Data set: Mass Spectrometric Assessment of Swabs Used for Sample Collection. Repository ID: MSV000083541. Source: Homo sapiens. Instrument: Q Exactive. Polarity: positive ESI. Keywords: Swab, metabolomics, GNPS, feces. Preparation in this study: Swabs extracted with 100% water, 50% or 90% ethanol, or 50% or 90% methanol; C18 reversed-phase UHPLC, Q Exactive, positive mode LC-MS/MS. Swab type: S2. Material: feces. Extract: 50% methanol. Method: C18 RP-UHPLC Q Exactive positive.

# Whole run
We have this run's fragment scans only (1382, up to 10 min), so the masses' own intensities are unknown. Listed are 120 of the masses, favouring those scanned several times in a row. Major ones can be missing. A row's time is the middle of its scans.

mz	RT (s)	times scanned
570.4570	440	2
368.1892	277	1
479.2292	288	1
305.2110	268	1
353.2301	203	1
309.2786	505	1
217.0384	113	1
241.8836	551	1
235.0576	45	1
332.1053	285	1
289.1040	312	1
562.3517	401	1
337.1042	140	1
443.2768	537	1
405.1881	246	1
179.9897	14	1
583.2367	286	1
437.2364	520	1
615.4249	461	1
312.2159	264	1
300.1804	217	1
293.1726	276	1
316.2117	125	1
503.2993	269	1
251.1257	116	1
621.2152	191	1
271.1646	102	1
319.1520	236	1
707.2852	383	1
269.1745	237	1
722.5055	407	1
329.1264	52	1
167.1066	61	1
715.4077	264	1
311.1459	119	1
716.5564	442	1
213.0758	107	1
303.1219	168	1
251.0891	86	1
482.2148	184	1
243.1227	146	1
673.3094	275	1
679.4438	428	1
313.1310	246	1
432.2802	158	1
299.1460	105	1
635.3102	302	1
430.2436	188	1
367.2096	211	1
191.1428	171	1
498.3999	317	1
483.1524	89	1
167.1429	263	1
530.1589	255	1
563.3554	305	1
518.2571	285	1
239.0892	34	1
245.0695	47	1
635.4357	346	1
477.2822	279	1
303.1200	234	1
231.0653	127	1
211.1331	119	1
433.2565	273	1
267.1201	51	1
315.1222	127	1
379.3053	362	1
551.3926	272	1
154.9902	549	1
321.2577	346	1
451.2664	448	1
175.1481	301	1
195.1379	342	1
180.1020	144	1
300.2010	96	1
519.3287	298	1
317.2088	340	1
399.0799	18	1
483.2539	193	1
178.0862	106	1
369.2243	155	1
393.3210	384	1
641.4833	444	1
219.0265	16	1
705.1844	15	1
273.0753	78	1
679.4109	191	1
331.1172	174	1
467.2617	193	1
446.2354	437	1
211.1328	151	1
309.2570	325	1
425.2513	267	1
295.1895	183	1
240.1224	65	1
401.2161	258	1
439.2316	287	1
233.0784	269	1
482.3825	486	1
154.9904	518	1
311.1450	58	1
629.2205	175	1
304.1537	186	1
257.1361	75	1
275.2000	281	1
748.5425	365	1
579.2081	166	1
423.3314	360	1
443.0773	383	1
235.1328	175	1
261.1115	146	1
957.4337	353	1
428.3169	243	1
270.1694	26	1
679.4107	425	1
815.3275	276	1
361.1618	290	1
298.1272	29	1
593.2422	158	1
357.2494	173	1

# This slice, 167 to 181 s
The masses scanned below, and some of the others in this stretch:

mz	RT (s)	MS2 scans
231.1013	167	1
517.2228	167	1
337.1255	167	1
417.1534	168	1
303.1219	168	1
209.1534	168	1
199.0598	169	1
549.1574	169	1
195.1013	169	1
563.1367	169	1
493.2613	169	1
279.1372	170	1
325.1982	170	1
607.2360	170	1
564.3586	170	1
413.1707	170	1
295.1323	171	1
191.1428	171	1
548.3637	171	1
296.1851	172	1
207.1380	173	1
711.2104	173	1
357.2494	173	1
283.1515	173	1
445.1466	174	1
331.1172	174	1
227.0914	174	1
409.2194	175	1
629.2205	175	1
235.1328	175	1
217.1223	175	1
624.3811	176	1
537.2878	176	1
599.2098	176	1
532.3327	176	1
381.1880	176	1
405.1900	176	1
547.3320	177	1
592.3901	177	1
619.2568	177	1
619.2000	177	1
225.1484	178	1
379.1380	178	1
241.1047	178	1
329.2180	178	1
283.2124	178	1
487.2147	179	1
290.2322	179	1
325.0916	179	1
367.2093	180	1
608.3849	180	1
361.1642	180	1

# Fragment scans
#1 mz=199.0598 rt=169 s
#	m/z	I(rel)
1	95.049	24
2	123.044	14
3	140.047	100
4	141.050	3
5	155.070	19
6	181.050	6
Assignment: Syringic acid, C9H10O5, [M+H]+, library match (level 2). SMILES OC(=O)c1cc(OC)c(O)c(OC)c1. (Benzenoids > Benzene and substituted derivatives).
Assigned peaks:
m/z 95.049 C6H7O+
m/z 123.044 C7H7O2+ (loss of C2H4O3)
m/z 140.047 C7H8O3+•
m/z 155.070 C8H11O3+ (loss of CO2)
m/z 181.050 C9H9O4+ (loss of H2O)

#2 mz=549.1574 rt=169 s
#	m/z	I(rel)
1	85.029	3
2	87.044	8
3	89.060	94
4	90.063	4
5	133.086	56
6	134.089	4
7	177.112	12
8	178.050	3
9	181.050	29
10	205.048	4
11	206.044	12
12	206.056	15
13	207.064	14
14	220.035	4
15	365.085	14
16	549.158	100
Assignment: C24H30NaO13+; most likely C24H30O13 as [M+Na]+. No structure assigned.
Assigned peaks:
m/z 87.044 C4H7O2+
m/z 89.060 C4H9O2+
m/z 133.086 C6H13O3+
m/z 177.112 C8H17O4+
m/z 181.050 C9H9O4+
m/z 206.056 C9H11NaO4+•
m/z 207.064 C9H12NaO4+
m/z 365.085 C15H18NaO9+
m/z 549.158 precursor
Chance of each structure for C24H30O13 [M+Na]+:
COc1cc(C(=O)OCC2OC(Oc3c(OC)cc(CO)cc3OC)C(O)C(O)C2O)cc(OC)c1O (in silico), p=0.17
COc1cc(C(=O)OCC2OC(Oc3cc(OC)c(OC)c(OC)c3)C(O)C(O)C2O)cc(OC)c1O, p=0.05
other, p=0.78

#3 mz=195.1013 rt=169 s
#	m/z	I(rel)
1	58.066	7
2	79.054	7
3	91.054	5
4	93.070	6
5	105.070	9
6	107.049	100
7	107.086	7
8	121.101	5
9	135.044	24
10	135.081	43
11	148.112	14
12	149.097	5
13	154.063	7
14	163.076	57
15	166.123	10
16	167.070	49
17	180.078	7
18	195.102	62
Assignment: Ion formula C11H15O3+; adduct and structure open.
Assigned peaks:
m/z 79.054 C6H7+
m/z 91.054 C7H7+
m/z 93.070 C7H9+
m/z 105.070 C8H9+ (loss of C3H6O3)
m/z 107.049 C7H7O+ (loss of C4H8O2)
m/z 107.086 C8H11+ (loss of C3H4O3)
m/z 121.101 C9H13+ (loss of C2H2O3)
m/z 135.044 C8H7O2+ (loss of C3H8O)
m/z 135.081 C9H11O+ (loss of C2H4O2)
m/z 149.097 C10H13O+ (loss of CH2O2)
m/z 163.076 C10H11O2+ (loss of CH4O)
m/z 167.070 C9H11O3+ (loss of C2H4)
m/z 195.102 precursor

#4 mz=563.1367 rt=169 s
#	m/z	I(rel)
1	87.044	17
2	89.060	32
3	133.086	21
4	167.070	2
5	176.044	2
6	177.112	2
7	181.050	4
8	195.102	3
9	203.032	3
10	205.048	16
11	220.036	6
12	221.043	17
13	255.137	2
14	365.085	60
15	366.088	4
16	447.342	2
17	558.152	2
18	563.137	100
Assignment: Tentatively COc1cc(C(=O)OCC2OC(Oc3c(OC)cc(C(=O)O)cc3OC)C(O)C(O)C2O)cc(OC)c1O or a related isomer (C24H28O14, [M+Na]+).
Assigned peaks:
m/z 87.044 C4H7O2+
m/z 89.060 C4H9O2+
m/z 133.086 C6H13O3+
m/z 181.050 C9H9O4+
m/z 195.102 C11H15O3+
m/z 203.032 C9H8NaO4+
m/z 205.048 C9H10NaO4+
m/z 221.043 C9H10NaO5+
m/z 365.085 C15H18NaO9+
m/z 563.137 precursor

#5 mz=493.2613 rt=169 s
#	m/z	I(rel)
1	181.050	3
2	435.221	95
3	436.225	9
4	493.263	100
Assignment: C21H42NaO11+; most likely C21H42O11 as [M+Na]+. No structure assigned. Another ion of the same compound would help confirm this.
Assigned peaks:
m/z 435.221 C18H36NaO10+ (loss of C3H6O)
m/z 493.263 precursor

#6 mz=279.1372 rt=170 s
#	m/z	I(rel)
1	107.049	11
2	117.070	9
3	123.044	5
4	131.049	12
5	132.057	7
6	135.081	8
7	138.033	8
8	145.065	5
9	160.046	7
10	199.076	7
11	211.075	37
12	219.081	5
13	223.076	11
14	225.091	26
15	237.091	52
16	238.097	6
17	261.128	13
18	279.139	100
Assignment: C19H19O2+; most likely C19H18O2 as [M+H]+. No structure assigned.
Assigned peaks:
m/z 107.049 C7H7O+
m/z 117.070 C9H9+
m/z 123.044 C7H7O2+
m/z 131.049 C9H7O+
m/z 132.057 C9H8O+•
m/z 135.081 C9H11O+
m/z 145.065 C10H9O+
m/z 199.076 C13H11O2+ (loss of C6H8)
m/z 211.075 C14H11O2+ (loss of C5H8)
m/z 219.081 C16H11O+ (loss of C3H8O)
m/z 223.076 C15H11O2+ (loss of C4H8)
m/z 225.091 C15H13O2+ (loss of C4H6)
m/z 237.091 C16H13O2+ (loss of C3H6)
m/z 261.128 C19H17O+ (loss of H2O)
m/z 279.139 precursor

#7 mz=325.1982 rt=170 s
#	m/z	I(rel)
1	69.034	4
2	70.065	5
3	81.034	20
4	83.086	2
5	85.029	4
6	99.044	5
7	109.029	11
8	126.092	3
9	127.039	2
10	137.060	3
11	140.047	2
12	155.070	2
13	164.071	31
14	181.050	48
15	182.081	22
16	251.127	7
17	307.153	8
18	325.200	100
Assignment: Small ions: 109.029 C6H5O2+, 99.044 C5H7O2+, 85.029 C4H5O2+, 81.034 C5H5O+, 70.065 C4H8N+, 69.034 C4H5O+. Formula: undetermined. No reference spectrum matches.

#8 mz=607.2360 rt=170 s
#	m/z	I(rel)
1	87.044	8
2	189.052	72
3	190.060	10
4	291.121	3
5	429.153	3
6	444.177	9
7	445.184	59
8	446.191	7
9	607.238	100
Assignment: C28H40NaO13+; most likely C28H40O13 as [M+Na]+. No structure assigned. Class: Lignan glycosides.
Assigned peaks:
m/z 87.044 C4H7O2+
m/z 189.052 C9H10NaO3+
m/z 190.060 C9H11NaO3+•
m/z 444.177 C22H29NaO8+•
m/z 445.184 C22H30NaO8+
m/z 446.191 C22H31NaO8+•
m/z 607.238 precursor
Chance of each structure for C28H40O13 [M+Na]+:
COc1cc(CC(CO)C(CO)Cc2cc(OC)c(OC3OC(CO)C(O)C(O)C3O)c(OC)c2)cc(OC)c1O, p=0.45
COCC(Cc1cc(OC)c(O)c(OC)c1)C(COC1OC(CO)C(O)C(O)C1O)Cc1cc(O)c(O)c(OC)c1, p=0.04
COc1cc(CC(CO)C(COC2OC(CO)C(O)C(O)C2O)Cc2cc(OC)c(O)c(OC)c2)cc(OC)c1O, p=0.03
other, p=0.48

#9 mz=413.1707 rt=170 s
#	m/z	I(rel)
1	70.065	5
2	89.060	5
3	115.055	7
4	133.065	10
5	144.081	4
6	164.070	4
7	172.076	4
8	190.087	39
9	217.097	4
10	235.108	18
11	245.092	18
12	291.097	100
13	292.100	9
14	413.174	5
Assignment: C22H25N2O6+; most likely C22H24N2O6 as [M+H]+. No structure assigned. Class: Carboxylic acids and derivatives.
Assigned peaks:
m/z 70.065 C4H8N+
m/z 115.055 C9H7+
m/z 133.065 C9H9O+
m/z 164.070 C9H10NO2+
m/z 190.087 C11H12NO2+
m/z 217.097 C12H13N2O2+
m/z 235.108 C12H15N2O3+
m/z 245.092 C13H13N2O3+
m/z 291.097 C14H15N2O5+
m/z 413.174 precursor
Chance of each structure for C22H24N2O6 [M+H]+:
O=C(O)CN1C(=O)C(NC(CC(O)c2ccccc2)C(=O)O)CCc2ccccc21 (in silico), p=0.19
other, p=0.81

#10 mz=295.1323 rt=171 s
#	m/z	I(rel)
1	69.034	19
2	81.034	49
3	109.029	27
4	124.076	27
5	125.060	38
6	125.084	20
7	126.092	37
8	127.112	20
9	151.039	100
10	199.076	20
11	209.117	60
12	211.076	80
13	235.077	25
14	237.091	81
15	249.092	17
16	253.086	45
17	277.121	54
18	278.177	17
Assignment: C19H19O3+; most likely C19H18O3 as [M+H]+. No structure assigned.
Assigned peaks:
m/z 69.034 C4H5O+
m/z 81.034 C5H5O+
m/z 109.029 C6H5O2+
m/z 125.060 C7H9O2+
m/z 151.039 C8H7O3+
m/z 199.076 C13H11O2+ (loss of C6H8O)
m/z 211.076 C14H11O2+ (loss of C5H8O)
m/z 237.091 C16H13O2+ (loss of C3H6O)
m/z 249.092 C17H13O2+ (loss of C2H6O)
m/z 253.086 C16H13O3+ (loss of C3H6)
Chance of each structure for C19H18O3 [M+H]+:
O=C1C=CCCc2ccc(O)c(c2)-c2cc(ccc2O)CC1, p=0.31
O=C1C=CCCCc2ccc(O)c(c2)-c2cc(ccc2O)C1, p=0.09
other, p=0.60

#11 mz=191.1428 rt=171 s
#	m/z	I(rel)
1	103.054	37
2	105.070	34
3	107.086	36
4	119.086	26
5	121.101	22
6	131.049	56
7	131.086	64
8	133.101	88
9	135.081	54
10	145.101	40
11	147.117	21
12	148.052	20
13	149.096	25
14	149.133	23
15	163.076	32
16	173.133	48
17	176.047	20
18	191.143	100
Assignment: Ion formula C13H19O+; adduct and structure open.
Assigned peaks:
m/z 103.054 C8H7+ (loss of C5H12O)
m/z 105.070 C8H9+ (loss of C5H10O)
m/z 107.086 C8H11+ (loss of C5H8O)
m/z 119.086 C9H11+ (loss of C4H8O)
m/z 121.101 C9H13+ (loss of C4H6O)
m/z 131.086 C10H11+ (loss of C3H8O)
m/z 133.101 C10H13+ (loss of C3H6O)
m/z 135.081 C9H11O+ (loss of C4H8)
m/z 145.101 C11H13+ (loss of C2H6O)
m/z 147.117 C11H15+ (loss of C2H4O)
m/z 149.096 C10H13O+ (loss of C3H6)
m/z 149.133 C11H17+ (loss of C2H2O)
m/z 173.133 C13H17+ (loss of H2O)
m/z 191.143 precursor

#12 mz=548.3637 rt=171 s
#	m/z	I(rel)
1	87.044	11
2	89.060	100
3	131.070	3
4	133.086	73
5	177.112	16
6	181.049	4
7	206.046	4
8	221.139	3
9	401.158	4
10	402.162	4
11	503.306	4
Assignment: C24H54NO12+; most likely C24H50O12 as [M+NH4]+. No structure assigned. Class: Organooxygen compounds.
Assigned peaks:
m/z 87.044 C4H7O2+
m/z 89.060 C4H9O2+
m/z 133.086 C6H13O3+
m/z 177.112 C8H17O4+
Chance of each structure for C24H50O12 [M+NH4]+:
CCOCCOCCOCCOCCOCCOCCOCCOCCOCCOCCOCCO (in silico), p=0.13
other, p=0.87

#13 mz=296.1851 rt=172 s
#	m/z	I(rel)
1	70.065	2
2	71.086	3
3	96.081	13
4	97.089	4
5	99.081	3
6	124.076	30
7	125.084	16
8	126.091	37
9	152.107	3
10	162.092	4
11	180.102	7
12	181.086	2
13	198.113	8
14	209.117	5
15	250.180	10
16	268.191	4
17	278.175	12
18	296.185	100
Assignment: Ion formula C16H26NO4+; adduct and structure open.
Assigned peaks:
m/z 70.065 C4H8N+
m/z 71.086 C5H11+
m/z 96.081 C6H10N+
m/z 99.081 C6H11O+
m/z 124.076 C7H10NO+
m/z 126.091 C7H12NO+
m/z 152.107 C9H14NO+
m/z 162.092 C10H12NO+
m/z 180.102 C10H14NO2+
m/z 181.086 C10H13O3+
m/z 198.113 C10H16NO3+ (loss of C6H10O)
m/z 209.117 C12H17O3+ (loss of C4H9NO)
m/z 250.180 C15H24NO2+ (loss of CH2O2)
m/z 268.191 C15H26NO3+ (loss of CO)
m/z 278.175 C16H24NO3+ (loss of H2O)
m/z 296.185 precursor

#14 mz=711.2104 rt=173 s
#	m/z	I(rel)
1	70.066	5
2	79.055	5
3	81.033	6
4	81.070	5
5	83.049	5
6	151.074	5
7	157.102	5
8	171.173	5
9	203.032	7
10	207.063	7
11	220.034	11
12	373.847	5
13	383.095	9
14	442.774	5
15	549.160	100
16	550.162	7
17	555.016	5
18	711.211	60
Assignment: C30H40NaO18+; most likely C30H40O18 as [M+Na]+. No structure assigned. Class: Tannins.
Assigned peaks:
m/z 79.055 C6H7+
m/z 81.033 C5H5O+
m/z 81.070 C6H9+
m/z 83.049 C5H7O+
m/z 157.102 C12H13+
m/z 203.032 C9H8NaO4+
m/z 207.063 C9H12NaO4+
m/z 220.034 C9H9NaO5+•
m/z 383.095 C15H20NaO10+
m/z 711.211 precursor
Chance of each structure for C30H40O18 [M+Na]+:
COc1cc(OC2OC(COC(=O)c3cc(OC)c(OC4OC(CO)C(O)C(O)C4O)c(OC)c3)C(O)C(O)C2O)cc(OC)c1OC (in silico), p=0.13
COc1cc(C(=O)OCC2OC(Oc3c(OC)cc(CO)cc3OC)C(O)C(O)C2O)cc(OC)c1OC1OC(CO)C(O)C(O)C1O (in silico), p=0.08
other, p=0.79

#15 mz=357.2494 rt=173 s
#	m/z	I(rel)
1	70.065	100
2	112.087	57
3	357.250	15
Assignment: Small ions: 112.087 C5H10N3+, 70.065 C4H8N+. Often a marker: 70.065 (proline immonium); isomers are possible. Tentative formulas, best first: C17H33N4O4+ 0.48. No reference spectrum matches.

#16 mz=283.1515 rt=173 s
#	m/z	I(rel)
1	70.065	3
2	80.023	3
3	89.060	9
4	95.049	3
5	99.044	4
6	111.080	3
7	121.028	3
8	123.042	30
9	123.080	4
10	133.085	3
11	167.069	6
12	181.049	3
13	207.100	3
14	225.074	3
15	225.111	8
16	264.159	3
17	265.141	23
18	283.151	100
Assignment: Ion formula probably C13H24NaO5+. This spectrum alone may not be enough to confirm it.
Assigned peaks:
m/z 89.060 C4H9O2+
m/z 95.049 C6H7O+
m/z 99.044 C5H7O2+
m/z 111.080 C7H11O+
m/z 121.028 C7H5O2+
m/z 123.042 C5H8NaO2+
m/z 123.080 C8H11O+
m/z 133.085 C6H13O3+
m/z 167.069 C7H12NaO3+
m/z 207.100 C10H16NaO3+ (loss of C3H8O2)
m/z 225.074 C9H14NaO5+ (loss of C4H10)
m/z 265.141 C13H22NaO4+ (loss of H2O)
m/z 283.151 precursor

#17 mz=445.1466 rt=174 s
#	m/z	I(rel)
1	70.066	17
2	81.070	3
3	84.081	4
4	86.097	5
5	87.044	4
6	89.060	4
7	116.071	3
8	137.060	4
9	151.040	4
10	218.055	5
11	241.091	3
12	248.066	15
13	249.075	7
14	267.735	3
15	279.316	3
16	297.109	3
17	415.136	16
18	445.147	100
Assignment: Neutral losses: CH2O to 415.136. Small ions: 116.071 C5H10NO2+, 89.060 C4H9O2+, 87.044 C4H7O2+, 86.097 C5H12N+, 84.081 C5H10N+, 81.070 C6H9+, 70.066 C4H8N+. Often a marker: 89.060 (polyethylene glycol unit), 86.097 (leucine or isoleucine immonium), 84.081 (lysine or pipecolate immonium); isomers are possible. Formula: undetermined. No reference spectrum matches.

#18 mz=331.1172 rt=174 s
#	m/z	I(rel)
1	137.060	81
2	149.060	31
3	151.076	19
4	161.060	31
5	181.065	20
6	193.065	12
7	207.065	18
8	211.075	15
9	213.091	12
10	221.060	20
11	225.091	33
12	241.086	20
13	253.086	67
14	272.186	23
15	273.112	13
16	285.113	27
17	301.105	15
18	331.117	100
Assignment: Tentatively Ficusal, COc1cc(C2Oc3c(OC)cc(C=O)cc3C2CO)ccc1O or a related isomer (C18H18O6, [M+H]+).
Assigned peaks:
m/z 137.060 C8H9O2+
m/z 149.060 C9H9O2+
m/z 151.076 C9H11O2+
m/z 161.060 C10H9O2+
m/z 181.065 C13H9O+
m/z 193.065 C14H9O+
m/z 207.065 C11H11O4+
m/z 211.075 C14H11O2+
m/z 213.091 C14H13O2+
m/z 221.060 C15H9O2+
m/z 225.091 C15H13O2+
m/z 241.086 C15H13O3+ (loss of C3H6O3)
m/z 253.086 C16H13O3+ (loss of C2H6O3)
m/z 273.112 C16H17O4+ (loss of C2H2O2)
m/z 285.113 C17H17O4+ (loss of CH2O2)
m/z 331.117 precursor
Chance of each structure for C18H18O6 [M+H]+:
Ficusal, COc1cc(C2Oc3c(OC)cc(C=O)cc3C2CO)ccc1O, p=0.34
COc1cc(O)cc(C2Oc3c(OC)cc(C=O)cc3C2CO)c1, p=0.10
other, p=0.56

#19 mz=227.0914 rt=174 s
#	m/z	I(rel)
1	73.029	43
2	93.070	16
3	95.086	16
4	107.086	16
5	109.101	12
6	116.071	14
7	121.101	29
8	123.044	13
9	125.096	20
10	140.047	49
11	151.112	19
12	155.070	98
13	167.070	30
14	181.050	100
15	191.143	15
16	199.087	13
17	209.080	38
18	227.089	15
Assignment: C11H15O5+; most likely C11H14O5 as [M+H]+. No structure assigned.
Assigned peaks:
m/z 73.029 C3H5O2+
m/z 93.070 C7H9+
m/z 95.086 C7H11+
m/z 107.086 C8H11+
m/z 109.101 C8H13+
m/z 121.101 C9H13+
m/z 123.044 C7H7O2+
m/z 125.096 C8H13O+
m/z 140.047 C7H8O3+•
m/z 155.070 C8H11O3+ (loss of C3H4O2)
m/z 167.070 C9H11O3+ (loss of C2H4O2)
m/z 181.050 C9H9O4+ (loss of C2H6O)
m/z 209.080 C11H13O4+ (loss of H2O)
m/z 227.089 precursor
Chance of each structure for C11H14O5 [M+H]+:
COc1cc(C(=O)CCO)cc(OC)c1O, p=0.40
other, p=0.60

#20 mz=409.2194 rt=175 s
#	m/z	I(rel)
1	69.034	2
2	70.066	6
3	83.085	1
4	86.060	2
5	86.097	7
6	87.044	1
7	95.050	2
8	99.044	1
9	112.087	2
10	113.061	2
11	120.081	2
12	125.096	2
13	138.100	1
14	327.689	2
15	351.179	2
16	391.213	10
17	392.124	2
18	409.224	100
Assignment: Small ions: 125.096 C8H13O+, 120.081 C8H10N+, 112.087 C5H10N3+, 99.044 C5H7O2+, 95.050 C6H7O+, 87.044 C4H7O2+, 86.097 C5H12N+, 86.060 C4H8NO+, 83.085 C6H11+, 70.066 C4H8N+, 69.034 C4H5O+. Often a marker: 86.097 (leucine or isoleucine immonium), 70.066 (proline immonium); isomers are possible. Formula: undetermined. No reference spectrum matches.

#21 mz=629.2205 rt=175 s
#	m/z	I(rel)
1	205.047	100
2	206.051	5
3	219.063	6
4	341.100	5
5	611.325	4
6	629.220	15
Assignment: C30H38NaO13+; most likely C30H38O13 as [M+Na]+. No structure assigned.
Assigned peaks:
m/z 205.047 C9H10NaO4+
m/z 219.063 C10H12NaO4+
m/z 341.100 C17H18NaO6+
m/z 629.220 precursor

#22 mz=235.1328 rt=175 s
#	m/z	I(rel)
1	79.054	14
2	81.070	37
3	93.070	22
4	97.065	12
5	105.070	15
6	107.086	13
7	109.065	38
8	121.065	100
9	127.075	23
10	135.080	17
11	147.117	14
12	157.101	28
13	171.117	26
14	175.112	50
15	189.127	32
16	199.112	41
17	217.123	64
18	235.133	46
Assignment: Ion formula C14H19O3+; adduct and structure open.
Assigned peaks:
m/z 79.054 C6H7+
m/z 81.070 C6H9+
m/z 93.070 C7H9+
m/z 97.065 C6H9O+
m/z 105.070 C8H9+
m/z 107.086 C8H11+
m/z 109.065 C7H9O+
m/z 121.065 C8H9O+
m/z 127.075 C7H11O2+
m/z 135.080 C9H11O+
m/z 147.117 C11H15+ (loss of C3H4O3)
m/z 157.101 C12H13+ (loss of C2H6O3)
m/z 171.117 C13H15+ (loss of CH2O2 + H2O)
m/z 175.112 C12H15O+ (loss of C2H4O2)
m/z 189.127 C13H17O+ (loss of CH2O2)
m/z 199.112 C14H15O+ (loss of 2 H2O)
m/z 217.123 C14H17O2+ (loss of H2O)
m/z 235.133 precursor

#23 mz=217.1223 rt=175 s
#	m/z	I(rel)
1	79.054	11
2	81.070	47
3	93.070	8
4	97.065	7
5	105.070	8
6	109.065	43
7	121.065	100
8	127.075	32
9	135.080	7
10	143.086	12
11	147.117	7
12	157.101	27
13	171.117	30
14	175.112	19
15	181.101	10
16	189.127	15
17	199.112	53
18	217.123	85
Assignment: Ion formula C14H17O2+; adduct and structure open.
Assigned peaks:
m/z 79.054 C6H7+
m/z 81.070 C6H9+
m/z 93.070 C7H9+
m/z 97.065 C6H9O+
m/z 105.070 C8H9+
m/z 109.065 C7H9O+
m/z 121.065 C8H9O+ (loss of C6H8O)
m/z 127.075 C7H11O2+ (loss of C7H6)
m/z 135.080 C9H11O+ (loss of C5H6O)
m/z 143.086 C11H11+ (loss of C3H6O2)
m/z 147.117 C11H15+ (loss of C3H2O2)
m/z 157.101 C12H13+ (loss of C2H4O2)
m/z 171.117 C13H15+ (loss of CH2O2)
m/z 175.112 C12H15O+ (loss of C2H2O)
m/z 181.101 C14H13+ (loss of 2 H2O)
m/z 189.127 C13H17O+ (loss of CO)
m/z 199.112 C14H15O+ (loss of H2O)
m/z 217.123 precursor

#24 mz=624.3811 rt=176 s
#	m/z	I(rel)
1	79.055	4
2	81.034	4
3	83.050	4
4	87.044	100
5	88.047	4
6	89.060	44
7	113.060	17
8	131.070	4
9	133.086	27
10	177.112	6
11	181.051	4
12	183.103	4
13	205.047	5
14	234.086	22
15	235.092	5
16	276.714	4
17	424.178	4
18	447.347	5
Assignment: Small ions: 113.060 C6H9O2+, 89.060 C4H9O2+, 87.044 C4H7O2+. Often a marker: 89.060 (polyethylene glycol unit); isomers are possible. Formula: undetermined. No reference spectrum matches.

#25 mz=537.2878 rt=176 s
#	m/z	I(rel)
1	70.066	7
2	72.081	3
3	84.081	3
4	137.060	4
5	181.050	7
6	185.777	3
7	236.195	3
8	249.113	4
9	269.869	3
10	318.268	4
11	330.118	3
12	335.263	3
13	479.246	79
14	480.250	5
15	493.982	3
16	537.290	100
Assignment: C23H46NaO12+; most likely C23H46O12 as [M+Na]+. No structure assigned. Another ion of the same compound would help confirm this.
Assigned peaks:
m/z 137.060 C8H9O2+
m/z 181.050 C9H9O4+
m/z 249.113 C14H17O4+
m/z 479.246 C20H40NaO11+ (loss of C3H6O)
m/z 537.290 precursor

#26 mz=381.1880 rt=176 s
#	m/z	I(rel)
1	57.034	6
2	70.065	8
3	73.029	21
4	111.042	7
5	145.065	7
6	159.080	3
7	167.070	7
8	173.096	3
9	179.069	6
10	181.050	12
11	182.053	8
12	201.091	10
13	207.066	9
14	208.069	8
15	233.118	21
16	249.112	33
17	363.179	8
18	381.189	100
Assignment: Neutral losses: H2O to 363.179. Small ions: 73.029 C3H5O2+, 70.065 C4H8N+, 57.034 C3H5O+. Often a marker: 70.065 (proline immonium); isomers are possible. Formula: undetermined. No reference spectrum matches.

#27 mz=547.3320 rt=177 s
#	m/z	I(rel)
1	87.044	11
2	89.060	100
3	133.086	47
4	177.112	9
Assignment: Likely dodecaethylene glycol, OCCOCCOCCOCCOCCOCCOCCOCCOCCOCCOCCOCCO or a close isomer (C24H50O13, [M+H]+). Class: Organooxygen compounds.
Assigned peaks:
m/z 87.044 C4H7O2+
m/z 89.060 C4H9O2+
m/z 133.086 C6H13O3+
m/z 177.112 C8H17O4+
Chance of each structure for C24H50O13 [M+H]+:
dodecaethylene glycol, OCCOCCOCCOCCOCCOCCOCCOCCOCCOCCOCCOCCO, p=0.42
other, p=0.58

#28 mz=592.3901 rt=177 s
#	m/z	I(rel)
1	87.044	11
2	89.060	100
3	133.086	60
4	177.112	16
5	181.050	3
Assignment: C26H58NO13+; most likely C26H54O13 as [M+NH4]+. No structure assigned. Class: Organooxygen compounds.
Assigned peaks:
m/z 87.044 C4H7O2+
m/z 89.060 C4H9O2+
m/z 133.086 C6H13O3+
m/z 177.112 C8H17O4+
Chance of each structure for C26H54O13 [M+NH4]+:
CCOCCOCCOCCOCCOCCOCCOCCOCCOCCOCCOCCOCCO, p=0.43
OCCOCCOCCOCCOCCOCCCCOCCOCCOCCOCCOCCOCCO, p=0.05
other, p=0.52

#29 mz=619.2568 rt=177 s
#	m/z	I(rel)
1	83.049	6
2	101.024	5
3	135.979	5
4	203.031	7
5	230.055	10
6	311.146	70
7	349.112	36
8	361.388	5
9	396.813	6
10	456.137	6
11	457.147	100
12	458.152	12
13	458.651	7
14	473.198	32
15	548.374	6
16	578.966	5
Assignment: Neutral losses: C6H10O4 to 473.198. Small ions: 83.049 C5H7O+. Formula: undetermined. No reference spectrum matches.

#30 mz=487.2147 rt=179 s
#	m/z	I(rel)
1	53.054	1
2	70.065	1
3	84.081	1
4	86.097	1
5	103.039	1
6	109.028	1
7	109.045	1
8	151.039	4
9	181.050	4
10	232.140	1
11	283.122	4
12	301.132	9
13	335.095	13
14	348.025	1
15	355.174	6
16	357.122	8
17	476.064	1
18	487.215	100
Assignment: Neutral losses: C5H8O4 to 355.174. Small ions: 103.039 C4H7O3+, 86.097 C5H12N+, 84.081 C5H10N+, 70.065 C4H8N+. Formula: undetermined. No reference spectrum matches.

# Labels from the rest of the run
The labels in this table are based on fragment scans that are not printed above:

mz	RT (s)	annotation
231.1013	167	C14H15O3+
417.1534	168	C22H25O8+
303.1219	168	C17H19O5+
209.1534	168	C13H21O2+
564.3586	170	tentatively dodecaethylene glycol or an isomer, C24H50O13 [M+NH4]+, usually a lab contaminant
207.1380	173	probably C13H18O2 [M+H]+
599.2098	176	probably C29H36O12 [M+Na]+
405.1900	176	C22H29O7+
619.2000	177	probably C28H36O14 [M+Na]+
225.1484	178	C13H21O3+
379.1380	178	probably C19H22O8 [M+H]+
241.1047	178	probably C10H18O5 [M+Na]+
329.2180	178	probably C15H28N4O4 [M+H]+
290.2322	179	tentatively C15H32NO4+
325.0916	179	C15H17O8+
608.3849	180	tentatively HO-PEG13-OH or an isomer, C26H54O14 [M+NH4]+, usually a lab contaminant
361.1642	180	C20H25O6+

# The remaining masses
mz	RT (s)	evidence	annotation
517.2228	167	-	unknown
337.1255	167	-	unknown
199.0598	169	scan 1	putatively Syringic acid, C9H10O5 [M+H]+
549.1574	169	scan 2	probably C24H30O13 [M+Na]+
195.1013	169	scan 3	C11H15O3+
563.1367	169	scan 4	tentatively COc1cc(C(=O)OCC2OC(Oc3c(OC)cc(C(=O)O)cc3OC)C(O)C(O)C2O)cc(OC)c1O or an isomer, C24H28O14 [M+Na]+
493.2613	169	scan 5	probably C21H42O11 [M+Na]+
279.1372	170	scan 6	probably C19H18O2 [M+H]+
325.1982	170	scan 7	unknown
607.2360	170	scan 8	probably C28H40O13 [M+Na]+
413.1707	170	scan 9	probably C22H24N2O6 [M+H]+
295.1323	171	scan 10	probably C19H18O3 [M+H]+
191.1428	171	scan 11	C13H19O+
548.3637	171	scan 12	probably C24H50O12 [M+NH4]+, in a PEG-type series, so probably a contaminant
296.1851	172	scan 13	C16H26NO4+
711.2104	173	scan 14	probably C30H40O18 [M+Na]+
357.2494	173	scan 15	unknown
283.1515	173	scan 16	tentatively C13H24NaO5+
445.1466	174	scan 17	unknown
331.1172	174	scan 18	tentatively Ficusal or an isomer, C18H18O6 [M+H]+
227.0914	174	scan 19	probably C11H14O5 [M+H]+
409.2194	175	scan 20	unknown
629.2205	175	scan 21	probably C30H38O13 [M+Na]+
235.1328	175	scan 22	C14H19O3+
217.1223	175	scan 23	C14H17O2+
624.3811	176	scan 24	unknown
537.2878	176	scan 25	probably C23H46O12 [M+Na]+
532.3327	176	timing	probably [M+NH4]+ of the molecule that gives 537.2878 (C23H46O12)
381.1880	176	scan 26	unknown
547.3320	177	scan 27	likely dodecaethylene glycol or an isomer, C24H50O13 [M+H]+, usually a lab contaminant
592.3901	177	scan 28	probably C26H54O13 [M+NH4]+, in a PEG-type series, so probably a contaminant
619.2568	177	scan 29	unknown
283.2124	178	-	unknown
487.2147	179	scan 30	unknown
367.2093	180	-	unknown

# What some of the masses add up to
- At 176 s, 2 masses probably come from one molecule, C23H46O12: 537.2878 [M+Na]+ and 532.3327 [M+NH4]+.